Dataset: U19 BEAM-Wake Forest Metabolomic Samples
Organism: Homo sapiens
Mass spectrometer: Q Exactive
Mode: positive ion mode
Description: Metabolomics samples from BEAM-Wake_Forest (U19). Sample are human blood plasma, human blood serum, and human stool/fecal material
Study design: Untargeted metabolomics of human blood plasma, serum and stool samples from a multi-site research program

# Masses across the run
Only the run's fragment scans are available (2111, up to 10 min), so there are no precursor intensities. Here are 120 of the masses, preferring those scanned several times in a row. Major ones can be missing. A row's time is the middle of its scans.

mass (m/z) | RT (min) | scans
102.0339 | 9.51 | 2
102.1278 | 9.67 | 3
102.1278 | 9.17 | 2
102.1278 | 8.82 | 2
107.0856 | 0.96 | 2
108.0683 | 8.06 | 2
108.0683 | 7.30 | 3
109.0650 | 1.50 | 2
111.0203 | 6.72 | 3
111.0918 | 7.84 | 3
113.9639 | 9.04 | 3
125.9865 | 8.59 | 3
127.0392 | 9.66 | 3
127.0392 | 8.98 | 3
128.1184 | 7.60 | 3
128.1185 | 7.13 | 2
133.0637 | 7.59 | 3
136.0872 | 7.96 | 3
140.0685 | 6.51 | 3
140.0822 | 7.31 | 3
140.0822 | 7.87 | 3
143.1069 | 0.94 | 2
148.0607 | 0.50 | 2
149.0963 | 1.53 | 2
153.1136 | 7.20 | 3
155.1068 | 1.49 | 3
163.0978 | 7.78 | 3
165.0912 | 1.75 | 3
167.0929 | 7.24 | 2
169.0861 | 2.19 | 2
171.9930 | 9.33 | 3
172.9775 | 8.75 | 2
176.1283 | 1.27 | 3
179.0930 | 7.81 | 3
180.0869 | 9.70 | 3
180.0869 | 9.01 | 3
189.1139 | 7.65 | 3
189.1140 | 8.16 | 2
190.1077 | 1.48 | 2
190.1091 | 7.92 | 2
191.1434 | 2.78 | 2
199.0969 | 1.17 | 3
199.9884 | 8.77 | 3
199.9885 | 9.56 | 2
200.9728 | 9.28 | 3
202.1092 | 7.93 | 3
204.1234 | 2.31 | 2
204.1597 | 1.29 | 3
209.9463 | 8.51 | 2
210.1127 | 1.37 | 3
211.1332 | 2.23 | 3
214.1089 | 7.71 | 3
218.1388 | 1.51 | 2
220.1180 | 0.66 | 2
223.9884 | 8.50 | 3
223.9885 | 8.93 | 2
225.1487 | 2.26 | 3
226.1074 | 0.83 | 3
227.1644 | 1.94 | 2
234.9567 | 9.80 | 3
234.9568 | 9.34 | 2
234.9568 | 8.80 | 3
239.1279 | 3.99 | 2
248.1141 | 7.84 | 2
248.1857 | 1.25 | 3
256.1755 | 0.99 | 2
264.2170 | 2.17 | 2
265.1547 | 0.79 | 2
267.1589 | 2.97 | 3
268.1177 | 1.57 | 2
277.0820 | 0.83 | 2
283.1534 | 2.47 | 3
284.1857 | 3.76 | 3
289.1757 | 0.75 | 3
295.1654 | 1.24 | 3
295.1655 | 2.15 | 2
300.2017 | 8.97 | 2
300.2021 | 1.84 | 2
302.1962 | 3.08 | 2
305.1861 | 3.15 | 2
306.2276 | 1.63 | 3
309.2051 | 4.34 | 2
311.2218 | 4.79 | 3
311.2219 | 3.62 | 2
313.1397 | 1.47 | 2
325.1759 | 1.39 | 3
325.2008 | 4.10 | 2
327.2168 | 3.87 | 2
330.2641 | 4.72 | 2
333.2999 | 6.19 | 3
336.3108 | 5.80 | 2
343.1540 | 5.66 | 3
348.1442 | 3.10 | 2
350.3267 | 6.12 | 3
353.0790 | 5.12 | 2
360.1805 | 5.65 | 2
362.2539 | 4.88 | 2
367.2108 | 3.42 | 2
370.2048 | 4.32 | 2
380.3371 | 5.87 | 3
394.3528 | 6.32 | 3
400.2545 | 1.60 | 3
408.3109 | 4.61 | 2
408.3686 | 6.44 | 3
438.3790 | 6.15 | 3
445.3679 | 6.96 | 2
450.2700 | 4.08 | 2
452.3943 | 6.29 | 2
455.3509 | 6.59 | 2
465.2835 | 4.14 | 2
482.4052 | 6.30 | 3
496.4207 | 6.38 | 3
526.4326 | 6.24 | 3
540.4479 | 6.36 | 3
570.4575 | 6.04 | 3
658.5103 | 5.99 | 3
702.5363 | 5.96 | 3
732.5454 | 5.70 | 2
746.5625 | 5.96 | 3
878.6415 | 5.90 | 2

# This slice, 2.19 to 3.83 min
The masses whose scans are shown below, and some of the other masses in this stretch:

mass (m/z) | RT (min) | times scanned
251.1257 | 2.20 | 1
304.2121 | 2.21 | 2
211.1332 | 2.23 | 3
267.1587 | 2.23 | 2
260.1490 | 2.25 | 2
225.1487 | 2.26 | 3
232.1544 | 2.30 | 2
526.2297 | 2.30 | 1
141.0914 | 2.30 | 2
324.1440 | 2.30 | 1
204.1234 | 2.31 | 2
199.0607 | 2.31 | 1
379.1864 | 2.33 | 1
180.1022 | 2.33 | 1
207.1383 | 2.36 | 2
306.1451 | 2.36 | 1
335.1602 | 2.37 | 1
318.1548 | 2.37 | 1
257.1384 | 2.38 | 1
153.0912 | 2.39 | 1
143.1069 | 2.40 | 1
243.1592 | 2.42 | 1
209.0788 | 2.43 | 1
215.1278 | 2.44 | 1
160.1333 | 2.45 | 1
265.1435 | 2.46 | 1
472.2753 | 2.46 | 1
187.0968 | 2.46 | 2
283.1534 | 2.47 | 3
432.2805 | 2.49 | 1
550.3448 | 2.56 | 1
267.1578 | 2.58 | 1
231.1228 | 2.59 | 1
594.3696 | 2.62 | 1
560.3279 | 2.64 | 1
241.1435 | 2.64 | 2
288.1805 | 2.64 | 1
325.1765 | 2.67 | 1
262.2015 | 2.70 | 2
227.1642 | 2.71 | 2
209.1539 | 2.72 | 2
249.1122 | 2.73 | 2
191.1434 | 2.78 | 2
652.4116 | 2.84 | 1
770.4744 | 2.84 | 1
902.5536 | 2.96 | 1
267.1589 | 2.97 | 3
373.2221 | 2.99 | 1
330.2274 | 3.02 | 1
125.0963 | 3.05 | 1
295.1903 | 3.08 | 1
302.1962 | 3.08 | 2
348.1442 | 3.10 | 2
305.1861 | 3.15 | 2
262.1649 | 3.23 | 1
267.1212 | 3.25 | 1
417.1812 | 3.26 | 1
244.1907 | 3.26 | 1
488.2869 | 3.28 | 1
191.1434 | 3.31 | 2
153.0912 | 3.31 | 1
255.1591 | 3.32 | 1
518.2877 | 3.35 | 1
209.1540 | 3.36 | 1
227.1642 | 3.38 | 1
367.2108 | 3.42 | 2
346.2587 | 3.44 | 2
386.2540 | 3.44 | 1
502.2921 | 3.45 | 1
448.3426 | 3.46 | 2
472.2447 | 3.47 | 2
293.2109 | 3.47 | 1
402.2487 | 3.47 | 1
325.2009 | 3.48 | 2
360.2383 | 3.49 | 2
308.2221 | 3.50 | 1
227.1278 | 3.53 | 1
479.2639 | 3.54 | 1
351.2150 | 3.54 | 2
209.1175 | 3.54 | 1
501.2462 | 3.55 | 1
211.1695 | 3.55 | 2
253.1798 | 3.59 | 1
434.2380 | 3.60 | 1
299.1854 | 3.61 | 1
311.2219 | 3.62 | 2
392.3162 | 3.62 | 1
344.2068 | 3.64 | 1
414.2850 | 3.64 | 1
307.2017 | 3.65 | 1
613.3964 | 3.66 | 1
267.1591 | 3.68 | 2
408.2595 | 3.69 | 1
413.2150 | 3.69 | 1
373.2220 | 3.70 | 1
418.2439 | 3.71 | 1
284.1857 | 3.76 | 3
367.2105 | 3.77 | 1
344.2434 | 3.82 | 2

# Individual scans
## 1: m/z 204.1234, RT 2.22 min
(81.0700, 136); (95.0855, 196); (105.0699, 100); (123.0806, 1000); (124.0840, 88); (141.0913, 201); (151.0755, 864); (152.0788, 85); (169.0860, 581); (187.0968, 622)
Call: Ion C9H18NO4+, likely [M+NH4]+ of C9H14O4; structure open. Confidence 0.98.
Annotated peaks: 81.0700: C6H9+ | 95.0855: C7H11+ | 105.0699: C8H9+ | 123.0806: C8H11O+ | 141.0913: C8H13O2+ | 151.0755: C9H11O2+ | 169.0860: C9H13O3+ | 187.0968: C9H15O4+

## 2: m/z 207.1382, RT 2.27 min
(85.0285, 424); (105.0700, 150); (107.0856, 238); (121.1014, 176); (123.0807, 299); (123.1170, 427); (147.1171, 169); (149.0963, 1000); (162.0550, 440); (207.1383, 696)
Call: Ion formula C13H19O2+; adduct and structure open. Confidence 0.99.
Annotated peaks: 85.0285: C4H5O2+ | 105.0700: C8H9+ | 107.0856: C8H11+ | 121.1014: C9H13+ | 123.0807: C8H11O+ | 123.1170: C9H15+ | 147.1171: C11H15+ | 149.0963: C10H13O+ | 207.1383: precursor

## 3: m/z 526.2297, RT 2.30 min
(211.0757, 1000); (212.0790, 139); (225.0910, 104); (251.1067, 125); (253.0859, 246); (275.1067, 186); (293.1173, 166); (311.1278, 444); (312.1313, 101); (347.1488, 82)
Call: Ion C25H36NO11+, likely [M+NH4]+ of C25H32O11; structure open. Confidence 0.94. Likely class: Diarylheptanoids.
Annotated peaks: 211.0757: C14H11O2+ | 225.0910: C15H13O2+ | 251.1067: C17H15O2+ | 253.0859: C16H13O3+ | 275.1067: C19H15O2+ | 347.1488: C19H23O6+

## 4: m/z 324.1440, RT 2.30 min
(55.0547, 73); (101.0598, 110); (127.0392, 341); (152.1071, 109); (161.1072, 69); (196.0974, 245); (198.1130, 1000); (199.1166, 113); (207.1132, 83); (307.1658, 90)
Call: Ion formula C16H22NO6+; adduct and structure open. Confidence 0.93.
Annotated peaks: 55.0547: C4H7+ | 101.0598: C5H9O2+ | 127.0392: C6H7O3+ | 152.1071: C9H14NO+ | 196.0974: C10H14NO3+ | 198.1130: C10H16NO3+

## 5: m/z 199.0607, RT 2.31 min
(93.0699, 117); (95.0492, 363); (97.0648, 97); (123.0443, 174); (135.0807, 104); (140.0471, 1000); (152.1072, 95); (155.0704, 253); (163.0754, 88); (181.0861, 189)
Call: Ion C9H11O5+, likely [M+H]+ of C9H10O5; structure open. Confidence 0.98.
Chance of each structure for C9H10O5 [M+H]+: Syringic acid, COc1cc(C(=O)O)cc(OC)c1O 12% | 3-Hydroxy-4,5-dimethoxybenzoic acid, COc1cc(C(=O)O)cc(O)c1OC 9% | none of these 79%
Annotated peaks: 93.0699: C7H9+ | 95.0492: C6H7O+ | 97.0648: C6H9O+ | 123.0443: C7H7O2+ | 140.0471: C7H8O3+• | 155.0704: C8H11O3+

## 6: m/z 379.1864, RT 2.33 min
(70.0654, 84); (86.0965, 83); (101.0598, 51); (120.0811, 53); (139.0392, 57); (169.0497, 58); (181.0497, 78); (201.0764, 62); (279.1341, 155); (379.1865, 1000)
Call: Tentative composition C19H27N2O6+. Confidence 0.59.
Annotated peaks: 70.0654: C4H8N+ | 86.0965: C5H12N+ | 101.0598: C5H9O2+ | 120.0811: C8H10N+ | 139.0392: C7H7O3+ | 169.0497: C8H9O4+ | 181.0497: C9H9O4+ | 201.0764: C9H13O5+ | 279.1341: C14H19N2O4+ | 379.1865: precursor

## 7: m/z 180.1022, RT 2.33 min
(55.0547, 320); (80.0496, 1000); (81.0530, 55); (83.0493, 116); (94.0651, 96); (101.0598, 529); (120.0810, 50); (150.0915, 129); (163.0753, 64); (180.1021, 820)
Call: Ion formula C10H14NO2+; adduct and structure open. Confidence 0.99.
Chance of each structure for C10H14NO2 [M]+: carboxybutylpyridinium, O=C(O)CCCC[n+]1ccccc1 17% | none of these 83%
Annotated peaks: 55.0547: C4H7+ | 80.0496: C5H6N+ | 83.0493: C5H7O+ | 94.0651: C6H8N+ | 101.0598: C5H9O2+ | 120.0810: C8H10N+ | 150.0915: C9H12NO+ | 163.0753: C10H11O2+ | 180.1021: precursor

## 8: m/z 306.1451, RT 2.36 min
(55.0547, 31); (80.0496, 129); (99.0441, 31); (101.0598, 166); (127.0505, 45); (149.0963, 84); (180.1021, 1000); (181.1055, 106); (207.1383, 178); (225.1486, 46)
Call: Tentative composition C15H20N3O4+. Confidence 0.59.
Chance of each structure for C15H19N3O4 [M+H]+: Cc1cn(C2CC(Cn3cccc3)C(CO)O2)c(=O)[nH]c1=O (in silico) 12% | none of these 88%
Annotated peaks: 80.0496: C5H6N+ | 101.0598: C5H9O2+ | 127.0505: C5H7N2O2+ | 149.0963: C10H13O+ | 180.1021: C10H14NO2+ | 207.1383: C13H19O2+

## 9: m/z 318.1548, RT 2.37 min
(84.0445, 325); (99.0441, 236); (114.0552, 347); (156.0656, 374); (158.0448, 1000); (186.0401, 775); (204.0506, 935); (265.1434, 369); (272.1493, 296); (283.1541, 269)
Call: Ion formula C14H24NO7+; adduct and structure open. Confidence 0.97.
Annotated peaks: 84.0445: C4H6NO+ | 99.0441: C5H7O2+ | 114.0552: C5H8NO2+ | 156.0656: C7H10NO3+ | 158.0448: C6H8NO4+ | 186.0401: C7H8NO5+ | 204.0506: C7H10NO6+ | 272.1493: C13H22NO5+

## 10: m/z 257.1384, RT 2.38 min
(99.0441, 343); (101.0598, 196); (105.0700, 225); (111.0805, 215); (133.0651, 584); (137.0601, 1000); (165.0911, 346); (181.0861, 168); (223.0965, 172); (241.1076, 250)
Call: Ion C13H21O5+, likely [M+H]+ of C13H20O5; structure open. Confidence 0.95.
Chance of each structure for C13H20O5 [M+H]+: 2-[4-(3-Hydroxypropyl)-2-methoxyphenoxy]-1,3-propanediol, COc1cc(CCCO)ccc1OC(CO)CO 17% | none of these 83%
Annotated peaks: 99.0441: C5H7O2+ | 101.0598: C5H9O2+ | 105.0700: C8H9+ | 111.0805: C7H11O+ | 133.0651: C9H9O+ | 137.0601: C8H9O2+ | 165.0911: C10H13O2+ | 181.0861: C10H13O3+ | 223.0965: C12H15O4+ | 241.1076: C12H17O5+

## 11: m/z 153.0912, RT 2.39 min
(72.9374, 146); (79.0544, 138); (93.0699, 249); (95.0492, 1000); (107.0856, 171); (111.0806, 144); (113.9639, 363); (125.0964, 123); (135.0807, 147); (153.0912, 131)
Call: Ion formula C9H13O2+; adduct and structure open. Confidence 0.99.
Annotated peaks: 79.0544: C6H7+ | 93.0699: C7H9+ | 95.0492: C6H7O+ | 107.0856: C8H11+ | 111.0806: C7H11O+ | 125.0964: C8H13O+ | 135.0807: C9H11O+ | 153.0912: precursor

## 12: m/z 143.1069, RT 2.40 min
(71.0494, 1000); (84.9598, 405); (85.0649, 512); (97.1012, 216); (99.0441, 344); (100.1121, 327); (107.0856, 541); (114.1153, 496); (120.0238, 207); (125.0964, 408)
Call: Ion formula C8H15O2+; adduct and structure open. Confidence 0.99.
Annotated peaks: 71.0494: C4H7O+ | 85.0649: C5H9O+ | 97.1012: C7H13+ | 99.0441: C5H7O2+ | 107.0856: C8H11+ | 125.0964: C8H13O+

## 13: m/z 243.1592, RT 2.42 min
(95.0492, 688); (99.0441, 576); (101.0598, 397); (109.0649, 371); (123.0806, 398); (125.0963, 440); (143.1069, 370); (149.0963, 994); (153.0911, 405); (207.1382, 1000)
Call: The ion is best explained as C13H23O4+.
Annotated peaks: 95.0492: C6H7O+ | 99.0441: C5H7O2+ | 101.0598: C5H9O2+ | 109.0649: C7H9O+ | 123.0806: C8H11O+ | 125.0963: C8H13O+ | 143.1069: C8H15O2+ | 149.0963: C10H13O+ | 153.0911: C9H13O2+ | 207.1382: C13H19O2+

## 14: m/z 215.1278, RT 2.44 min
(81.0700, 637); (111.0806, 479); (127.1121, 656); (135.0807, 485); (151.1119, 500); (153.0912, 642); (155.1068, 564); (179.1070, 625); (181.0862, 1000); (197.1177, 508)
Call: Ion formula C11H19O4+; adduct and structure open. Confidence 0.98.
Annotated peaks: 81.0700: C6H9+ | 111.0806: C7H11O+ | 127.1121: C8H15O+ | 135.0807: C9H11O+ | 151.1119: C10H15O+ | 153.0912: C9H13O2+ | 155.1068: C9H15O2+ | 179.1070: C11H15O2+ | 181.0862: C10H13O3+ | 197.1177: C11H17O3+

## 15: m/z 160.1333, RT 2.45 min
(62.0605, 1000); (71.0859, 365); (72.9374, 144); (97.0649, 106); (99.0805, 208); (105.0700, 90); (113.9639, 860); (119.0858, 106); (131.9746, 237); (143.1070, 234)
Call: Ion formula C8H18NO2+; adduct and structure open. Confidence 1.00. Likely class: Organonitrogen compounds.
Annotated peaks: 62.0605: C2H8NO+ | 71.0859: C5H11+ | 97.0649: C6H9O+ | 99.0805: C6H11O+ | 143.1070: C8H15O2+

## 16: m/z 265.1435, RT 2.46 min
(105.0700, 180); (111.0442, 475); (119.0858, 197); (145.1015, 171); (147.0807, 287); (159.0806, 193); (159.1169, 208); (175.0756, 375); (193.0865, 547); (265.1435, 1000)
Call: Ion formula C15H21O4+; adduct and structure open. Confidence 1.00.
Annotated peaks: 105.0700: C8H9+ | 111.0442: C6H7O2+ | 119.0858: C9H11+ | 145.1015: C11H13+ | 147.0807: C10H11O+ | 159.0806: C11H11O+ | 159.1169: C12H15+ | 175.0756: C11H11O2+ | 193.0865: C11H13O3+ | 265.1435: precursor

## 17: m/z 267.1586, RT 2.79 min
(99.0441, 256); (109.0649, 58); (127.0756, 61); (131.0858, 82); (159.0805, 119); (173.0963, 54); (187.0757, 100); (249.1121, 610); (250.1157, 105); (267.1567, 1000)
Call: By mass alone: 131.0858 C10H11+, 127.0756 C7H11O2+, 109.0649 C7H9O+, 99.0441 C5H7O2+. Formula: undetermined. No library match.

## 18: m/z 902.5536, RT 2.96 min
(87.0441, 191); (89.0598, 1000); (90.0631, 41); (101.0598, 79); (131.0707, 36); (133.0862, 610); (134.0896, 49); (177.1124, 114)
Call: Tentative composition C39H84NO21+. Confidence 0.61.
Annotated peaks: 87.0441: C4H7O2+ | 89.0598: C4H9O2+ | 101.0598: C5H9O2+ | 133.0862: C6H13O3+ | 177.1124: C8H17O4+

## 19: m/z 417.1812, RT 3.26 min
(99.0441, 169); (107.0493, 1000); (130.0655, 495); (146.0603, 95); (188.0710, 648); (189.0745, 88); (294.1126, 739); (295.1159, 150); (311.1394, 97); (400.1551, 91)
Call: Ion C25H25N2O4+, likely [M+H]+ of C25H24N2O4; structure open. Confidence 0.76.
Annotated peaks: 99.0441: C5H7O2+ | 107.0493: C7H7O+ | 130.0655: C9H8N+ | 146.0603: C9H8NO+ | 188.0710: C11H10NO2+ | 294.1126: C18H16NO3+ | 311.1394: C18H19N2O3+ | 400.1551: C25H22NO4+

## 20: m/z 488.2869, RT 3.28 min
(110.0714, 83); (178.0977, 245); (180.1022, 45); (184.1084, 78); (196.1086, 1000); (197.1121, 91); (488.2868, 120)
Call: By mass alone: 110.0714 C5H8N3+. Tentative formulas, best first: C25H38N5O5+ 0.33. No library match.

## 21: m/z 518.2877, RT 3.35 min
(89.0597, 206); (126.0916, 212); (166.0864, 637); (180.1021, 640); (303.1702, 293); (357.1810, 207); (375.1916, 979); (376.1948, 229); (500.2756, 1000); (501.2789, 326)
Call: By mass alone: 126.0916 C7H12NO+, 89.0597 C4H9O2+. Tentative formulas, best first: C27H40N3O7+ 0.10. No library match.

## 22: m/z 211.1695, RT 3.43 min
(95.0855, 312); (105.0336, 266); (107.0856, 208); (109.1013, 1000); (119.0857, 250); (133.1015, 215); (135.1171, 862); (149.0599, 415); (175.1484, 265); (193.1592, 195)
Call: Ion C13H23O2+, likely [M+H]+ of C13H22O2; structure open. Confidence 0.83.
Annotated peaks: 95.0855: C7H11+ | 107.0856: C8H11+ | 109.1013: C8H13+ | 133.1015: C10H13+ | 135.1171: C10H15+ | 175.1484: C13H19+ | 193.1592: C13H21O+

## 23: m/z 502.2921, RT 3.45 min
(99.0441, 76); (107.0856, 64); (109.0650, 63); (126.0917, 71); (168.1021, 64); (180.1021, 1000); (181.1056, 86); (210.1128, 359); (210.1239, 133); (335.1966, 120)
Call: By mass alone: 168.1021 C9H14NO2+, 126.0917 C7H12NO+, 109.0650 C7H9O+, 107.0856 C8H11+, 99.0441 C5H7O2+. Tentative formulas, best first: C27H40N3O6+ 0.09. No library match.

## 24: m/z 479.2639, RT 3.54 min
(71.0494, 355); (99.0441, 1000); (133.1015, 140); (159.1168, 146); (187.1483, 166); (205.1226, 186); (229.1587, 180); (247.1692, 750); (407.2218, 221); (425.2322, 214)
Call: Ion formula C26H39O8+; adduct and structure open. Confidence 0.99.
Annotated peaks: 71.0494: C4H7O+ | 99.0441: C5H7O2+ | 133.1015: C10H13+ | 159.1168: C12H15+ | 187.1483: C14H19+ | 205.1226: C13H17O2+ | 229.1587: C16H21O+ | 247.1692: C16H23O2+ | 407.2218: C26H31O4+ | 425.2322: C26H33O5+

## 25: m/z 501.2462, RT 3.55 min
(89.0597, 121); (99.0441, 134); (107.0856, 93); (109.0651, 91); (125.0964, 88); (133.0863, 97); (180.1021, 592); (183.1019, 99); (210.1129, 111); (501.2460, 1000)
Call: Tentative composition C26H38NaO8+. This ion alone may not settle the call. Confidence 0.68.
Annotated peaks: 89.0597: C4H9O2+ | 99.0441: C5H7O2+ | 107.0856: C8H11+ | 109.0651: C7H9O+ | 125.0964: C8H13O+ | 133.0863: C6H13O3+ | 183.1019: C10H15O3+ | 501.2460: precursor

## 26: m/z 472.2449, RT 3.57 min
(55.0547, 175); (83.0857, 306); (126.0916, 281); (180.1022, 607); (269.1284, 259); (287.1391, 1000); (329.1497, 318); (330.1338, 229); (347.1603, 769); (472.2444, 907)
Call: Tentative composition C25H34N3O6+. Confidence 0.59.
Annotated peaks: 55.0547: C4H7+ | 83.0857: C6H11+ | 126.0916: C7H12NO+ | 180.1022: C10H14NO2+ | 269.1284: C16H17N2O2+ | 287.1391: C16H19N2O3+ | 329.1497: C18H21N2O4+ | 330.1338: C18H20NO5+ | 347.1603: C18H23N2O5+ | 472.2444: precursor

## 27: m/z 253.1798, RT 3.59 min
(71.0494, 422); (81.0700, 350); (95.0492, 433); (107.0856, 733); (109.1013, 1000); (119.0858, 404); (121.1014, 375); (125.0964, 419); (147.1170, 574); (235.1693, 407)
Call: Ion formula C15H25O3+; adduct and structure open. Confidence 1.00.
Annotated peaks: 71.0494: C4H7O+ | 81.0700: C6H9+ | 95.0492: C6H7O+ | 107.0856: C8H11+ | 109.1013: C8H13+ | 119.0858: C9H11+ | 121.1014: C9H13+ | 125.0964: C8H13O+ | 147.1170: C11H15+ | 235.1693: C15H23O2+

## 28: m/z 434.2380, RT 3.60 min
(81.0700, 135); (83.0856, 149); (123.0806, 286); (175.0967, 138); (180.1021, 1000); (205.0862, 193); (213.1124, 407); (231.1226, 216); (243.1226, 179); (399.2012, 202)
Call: Ion formula C20H36NO9+; adduct and structure open. Confidence 0.99.
Annotated peaks: 81.0700: C6H9+ | 83.0856: C6H11+ | 123.0806: C8H11O+ | 175.0967: C8H15O4+ | 180.1021: C10H14NO2+ | 205.0862: C12H13O3+ | 213.1124: C11H17O4+ | 231.1226: C11H19O5+ | 243.1226: C12H19O5+ | 399.2012: C20H31O8+

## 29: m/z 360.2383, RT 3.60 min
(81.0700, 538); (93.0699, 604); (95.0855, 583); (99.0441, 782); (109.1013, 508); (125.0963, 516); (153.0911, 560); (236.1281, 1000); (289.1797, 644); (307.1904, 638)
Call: Tentative composition C18H34NO6+. Confidence 0.80.
Annotated peaks: 81.0700: C6H9+ | 93.0699: C7H9+ | 95.0855: C7H11+ | 99.0441: C5H7O2+ | 109.1013: C8H13+ | 125.0963: C8H13O+ | 153.0911: C9H13O2+ | 289.1797: C18H25O3+ | 307.1904: C18H27O4+

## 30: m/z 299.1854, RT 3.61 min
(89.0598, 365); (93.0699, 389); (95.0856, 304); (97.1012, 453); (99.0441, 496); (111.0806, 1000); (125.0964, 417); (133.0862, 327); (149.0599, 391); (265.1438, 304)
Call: Ion formula C16H27O5+; adduct and structure open. Confidence 0.98.
Annotated peaks: 89.0598: C4H9O2+ | 93.0699: C7H9+ | 95.0856: C7H11+ | 97.1012: C7H13+ | 99.0441: C5H7O2+ | 111.0806: C7H11O+ | 125.0964: C8H13O+ | 133.0862: C6H13O3+ | 149.0599: C9H9O2+ | 265.1438: C15H21O4+

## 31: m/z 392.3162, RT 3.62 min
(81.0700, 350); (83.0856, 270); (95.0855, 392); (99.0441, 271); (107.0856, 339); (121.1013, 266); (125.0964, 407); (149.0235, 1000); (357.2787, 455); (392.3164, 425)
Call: Tentative composition C24H42NO3+. Confidence 0.86.
Annotated peaks: 81.0700: C6H9+ | 83.0856: C6H11+ | 95.0855: C7H11+ | 99.0441: C5H7O2+ | 107.0856: C8H11+ | 121.1013: C9H13+ | 125.0964: C8H13O+ | 149.0235: C8H5O3+ | 357.2787: C24H37O2+ | 392.3164: precursor

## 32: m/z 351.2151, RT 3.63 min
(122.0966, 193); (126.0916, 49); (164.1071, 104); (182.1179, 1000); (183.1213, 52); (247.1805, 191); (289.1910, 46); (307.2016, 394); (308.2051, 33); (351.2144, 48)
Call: Tentative composition C18H32NaO5+. A better scan would help confirm this. Much of the strong signal is not assigned to this ion.

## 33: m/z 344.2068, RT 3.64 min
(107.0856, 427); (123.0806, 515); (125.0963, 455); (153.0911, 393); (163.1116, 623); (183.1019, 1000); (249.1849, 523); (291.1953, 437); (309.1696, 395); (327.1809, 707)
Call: Ion C17H30NO6+, likely [M+NH4]+ of C17H26O6; structure open. Confidence 0.76.
Annotated peaks: 107.0856: C8H11+ | 123.0806: C8H11O+ | 125.0963: C8H13O+ | 153.0911: C9H13O2+ | 163.1116: C11H15O+ | 183.1019: C10H15O3+ | 249.1849: C16H25O2+ | 309.1696: C17H25O5+ | 327.1809: C17H27O6+

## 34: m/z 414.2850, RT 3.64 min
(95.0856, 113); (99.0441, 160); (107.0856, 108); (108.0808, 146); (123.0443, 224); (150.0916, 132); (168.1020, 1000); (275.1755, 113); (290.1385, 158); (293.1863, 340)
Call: Tentative composition C22H40NO6+. Confidence 0.59.
Annotated peaks: 95.0856: C7H11+ | 99.0441: C5H7O2+ | 107.0856: C8H11+ | 108.0808: C7H10N+ | 123.0443: C7H7O2+ | 150.0916: C9H12NO+ | 168.1020: C9H14NO2+

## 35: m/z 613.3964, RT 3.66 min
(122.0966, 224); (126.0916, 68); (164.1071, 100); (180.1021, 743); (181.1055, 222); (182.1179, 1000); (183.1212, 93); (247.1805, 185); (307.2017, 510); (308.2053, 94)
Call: The ion at 307.2017 would be the monomer if this is a proton-bound dimer. By mass alone: 164.1071 C10H14NO+, 126.0916 C7H12NO+, 122.0966 C8H12N+. Tentative formulas, best first: C34H53N4O6+ 0.12. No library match.

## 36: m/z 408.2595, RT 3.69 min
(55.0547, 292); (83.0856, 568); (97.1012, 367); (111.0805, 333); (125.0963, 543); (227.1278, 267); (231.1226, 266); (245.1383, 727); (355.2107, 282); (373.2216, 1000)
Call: Ion C19H38NO8+, likely [M+NH4]+ of C19H34O8; structure open. Confidence 0.99.
Annotated peaks: 55.0547: C4H7+ | 83.0856: C6H11+ | 97.1012: C7H13+ | 111.0805: C7H11O+ | 125.0963: C8H13O+ | 231.1226: C11H19O5+ | 245.1383: C12H21O5+ | 373.2216: C19H33O7+

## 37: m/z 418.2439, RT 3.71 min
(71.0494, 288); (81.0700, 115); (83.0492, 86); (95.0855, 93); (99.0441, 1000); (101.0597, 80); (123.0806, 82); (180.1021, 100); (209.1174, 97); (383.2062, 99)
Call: Ion C20H36NO8+, likely [M+NH4]+ of C20H32O8; structure open. Confidence 0.95.
Annotated peaks: 71.0494: C4H7O+ | 81.0700: C6H9+ | 83.0492: C5H7O+ | 95.0855: C7H11+ | 99.0441: C5H7O2+ | 101.0597: C5H9O2+ | 123.0806: C8H11O+ | 180.1021: C10H14NO2+ | 209.1174: C12H17O3+ | 383.2062: C20H31O7+

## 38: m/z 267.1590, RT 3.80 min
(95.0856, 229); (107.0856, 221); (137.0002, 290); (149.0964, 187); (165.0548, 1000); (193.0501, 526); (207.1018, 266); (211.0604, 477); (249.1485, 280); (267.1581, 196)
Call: Ion formula C15H23O4+; adduct and structure open. A better scan would help confirm this. Confidence 0.98.
Chance of each structure: CC1=COC2OC3(C)CCC4C(C)CCC1C24OO3 as [M+H]+ 5% | Dihydroartemisinin, CC1CCC2C(C)C(O)OC3OC4(C)CCC1C32OO4 as [M+H-H2O]+ 5% | none of these 90%
Annotated peaks: 95.0856: C7H11+ | 107.0856: C8H11+ | 149.0964: C10H13O+ | 165.0548: C9H9O3+ | 207.1018: C12H15O3+ | 249.1485: C15H21O3+ | 267.1581: precursor

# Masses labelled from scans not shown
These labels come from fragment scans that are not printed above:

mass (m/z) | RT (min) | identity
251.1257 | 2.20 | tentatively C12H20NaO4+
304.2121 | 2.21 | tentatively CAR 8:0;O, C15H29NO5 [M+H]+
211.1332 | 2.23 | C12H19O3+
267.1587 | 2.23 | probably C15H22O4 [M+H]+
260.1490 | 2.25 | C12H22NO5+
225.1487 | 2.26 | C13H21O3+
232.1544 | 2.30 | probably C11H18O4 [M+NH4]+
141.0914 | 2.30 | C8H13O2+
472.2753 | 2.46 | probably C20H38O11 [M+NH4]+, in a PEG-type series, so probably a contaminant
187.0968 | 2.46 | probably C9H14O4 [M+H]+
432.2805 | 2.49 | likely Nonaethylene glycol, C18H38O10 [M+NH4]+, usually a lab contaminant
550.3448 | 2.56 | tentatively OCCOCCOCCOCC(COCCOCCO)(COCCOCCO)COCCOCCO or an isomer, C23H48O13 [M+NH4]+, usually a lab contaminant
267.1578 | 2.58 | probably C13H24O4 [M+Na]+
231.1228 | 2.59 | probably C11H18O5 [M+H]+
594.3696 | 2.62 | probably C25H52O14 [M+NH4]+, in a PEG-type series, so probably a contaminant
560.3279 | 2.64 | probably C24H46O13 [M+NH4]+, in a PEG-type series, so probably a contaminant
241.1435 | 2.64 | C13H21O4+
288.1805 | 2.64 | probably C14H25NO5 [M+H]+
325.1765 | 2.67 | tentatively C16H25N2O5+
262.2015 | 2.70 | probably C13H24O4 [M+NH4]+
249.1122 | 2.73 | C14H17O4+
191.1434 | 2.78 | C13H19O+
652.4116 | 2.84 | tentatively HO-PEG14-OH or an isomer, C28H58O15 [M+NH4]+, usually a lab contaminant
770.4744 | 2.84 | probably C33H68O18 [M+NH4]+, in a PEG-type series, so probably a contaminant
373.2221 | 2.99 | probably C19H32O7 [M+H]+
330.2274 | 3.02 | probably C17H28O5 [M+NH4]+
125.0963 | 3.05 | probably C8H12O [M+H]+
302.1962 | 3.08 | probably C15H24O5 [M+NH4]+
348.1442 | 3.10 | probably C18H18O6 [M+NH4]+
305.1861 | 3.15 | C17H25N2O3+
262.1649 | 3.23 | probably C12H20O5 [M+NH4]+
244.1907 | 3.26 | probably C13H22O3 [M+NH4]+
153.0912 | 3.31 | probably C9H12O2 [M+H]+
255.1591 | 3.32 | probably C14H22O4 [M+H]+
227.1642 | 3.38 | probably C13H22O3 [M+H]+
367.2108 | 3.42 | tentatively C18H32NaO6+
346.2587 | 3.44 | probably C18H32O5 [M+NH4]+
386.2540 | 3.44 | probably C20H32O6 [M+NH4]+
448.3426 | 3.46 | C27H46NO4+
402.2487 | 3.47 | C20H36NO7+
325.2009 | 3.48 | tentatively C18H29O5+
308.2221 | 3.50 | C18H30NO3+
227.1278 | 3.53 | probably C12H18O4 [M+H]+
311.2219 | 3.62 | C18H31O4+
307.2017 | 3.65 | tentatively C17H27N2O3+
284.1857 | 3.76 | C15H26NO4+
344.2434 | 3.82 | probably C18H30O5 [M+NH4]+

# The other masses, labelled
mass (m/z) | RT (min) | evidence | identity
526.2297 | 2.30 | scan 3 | probably C25H32O11 [M+NH4]+
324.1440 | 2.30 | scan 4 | C16H22NO6+
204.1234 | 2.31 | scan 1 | probably C9H14O4 [M+NH4]+
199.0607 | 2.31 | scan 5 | probably C9H10O5 [M+H]+
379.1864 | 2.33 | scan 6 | tentatively C19H27N2O6+
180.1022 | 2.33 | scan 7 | C10H14NO2+
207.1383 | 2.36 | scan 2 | C13H19O2+
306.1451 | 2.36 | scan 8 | tentatively C15H20N3O4+
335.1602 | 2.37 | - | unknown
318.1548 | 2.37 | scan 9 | C14H24NO7+
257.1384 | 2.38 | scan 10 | probably C13H20O5 [M+H]+
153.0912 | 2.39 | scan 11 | C9H13O2+
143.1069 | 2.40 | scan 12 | C8H15O2+
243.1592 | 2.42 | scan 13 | C13H23O4+
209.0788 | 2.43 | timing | probably [M+Na]+ of the molecule that gives 187.0968 (C9H14O4)
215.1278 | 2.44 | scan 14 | C11H19O4+
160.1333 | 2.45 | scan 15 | C8H18NO2+
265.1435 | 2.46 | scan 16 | C15H21O4+
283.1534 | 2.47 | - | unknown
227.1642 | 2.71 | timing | probably [M+H-H2O]+ of the molecule that gives 262.2015 (C13H24O4)
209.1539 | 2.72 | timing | probably [M+H-2H2O]+ of the molecule that gives 262.2015 (C13H24O4)
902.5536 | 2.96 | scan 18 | tentatively C39H84NO21+
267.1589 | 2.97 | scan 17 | unknown
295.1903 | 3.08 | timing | probably [M+H-H2O]+ of the molecule that gives 330.2274 (C17H28O5)
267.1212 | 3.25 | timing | probably [M+Na]+ of the molecule that gives 262.1649 (C12H20O5)
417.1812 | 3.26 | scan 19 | probably C25H24N2O4 [M+H]+
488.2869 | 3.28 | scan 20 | unknown
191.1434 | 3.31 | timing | probably [M+H-2H2O]+ of the molecule that gives 227.1642 (C13H22O3)
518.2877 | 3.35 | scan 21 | unknown
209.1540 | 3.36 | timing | probably [M+H-H2O]+ of the molecule that gives 227.1642 (C13H22O3)
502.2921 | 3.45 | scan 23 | unknown
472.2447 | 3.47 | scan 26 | tentatively C25H34N3O6+
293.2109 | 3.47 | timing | probably [M+H-2H2O]+ of the molecule that gives 346.2587 (C18H32O5)
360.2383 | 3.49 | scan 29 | tentatively C18H34NO6+
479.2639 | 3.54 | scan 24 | C26H39O8+
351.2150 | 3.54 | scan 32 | tentatively C18H32NaO5+ (the spectrum may be mixed)
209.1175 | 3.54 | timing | probably [M+H-H2O]+ of the molecule that gives 227.1278 (C12H18O4)
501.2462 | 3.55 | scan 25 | tentatively C26H38NaO8+
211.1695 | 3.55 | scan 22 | probably C13H22O2 [M+H]+
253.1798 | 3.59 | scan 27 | C15H25O3+
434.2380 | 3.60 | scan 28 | C20H36NO9+
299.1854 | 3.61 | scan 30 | C16H27O5+
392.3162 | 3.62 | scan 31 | tentatively C24H42NO3+
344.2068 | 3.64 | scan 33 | probably C17H26O6 [M+NH4]+
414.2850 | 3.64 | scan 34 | tentatively C22H40NO6+
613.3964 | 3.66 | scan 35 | unknown
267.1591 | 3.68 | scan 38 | probably C15H23O4+
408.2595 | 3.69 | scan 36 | probably C19H34O8 [M+NH4]+
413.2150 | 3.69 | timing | probably [M+Na]+ of the molecule that gives 408.2595 (C19H34O8)
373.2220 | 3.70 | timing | probably [M+H-H2O]+ of the molecule that gives 408.2595 (C19H34O8)
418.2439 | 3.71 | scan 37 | probably C20H32O8 [M+NH4]+
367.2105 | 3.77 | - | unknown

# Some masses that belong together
- At 2.46 min, 2 masses probably come from one molecule, C9H14O4: 187.0968 [M+H]+ and 209.0788 [M+Na]+.
- At 2.70 min, 3 masses probably come from one molecule, C13H24O4: 262.2015 [M+NH4]+, 227.1642 [M+H-H2O]+ and 209.1539 [M+H-2H2O]+.
- At 3.02 min, 2 masses probably come from one molecule, C17H28O5: 330.2274 [M+NH4]+ and 295.1903 [M+H-H2O]+.
- At 3.23 min, 2 masses probably come from one molecule, C12H20O5: 262.1649 [M+NH4]+ and 267.1212 [M+Na]+.
- At 3.38 min, 3 masses probably come from one molecule, C13H22O3: 227.1642 [M+H]+, 209.1540 [M+H-H2O]+ and 191.1434 [M+H-2H2O]+.
- At 3.44 min, 2 masses probably come from one molecule, C18H32O5: 346.2587 [M+NH4]+ and 293.2109 [M+H-2H2O]+.
- At 3.53 min, 2 masses probably come from one molecule, C12H18O4: 227.1278 [M+H]+ and 209.1175 [M+H-H2O]+.
- At 3.69 min, 3 masses probably come from one molecule, C19H34O8: 408.2595 [M+NH4]+, 413.2150 [M+Na]+ and 373.2220 [M+H-H2O]+.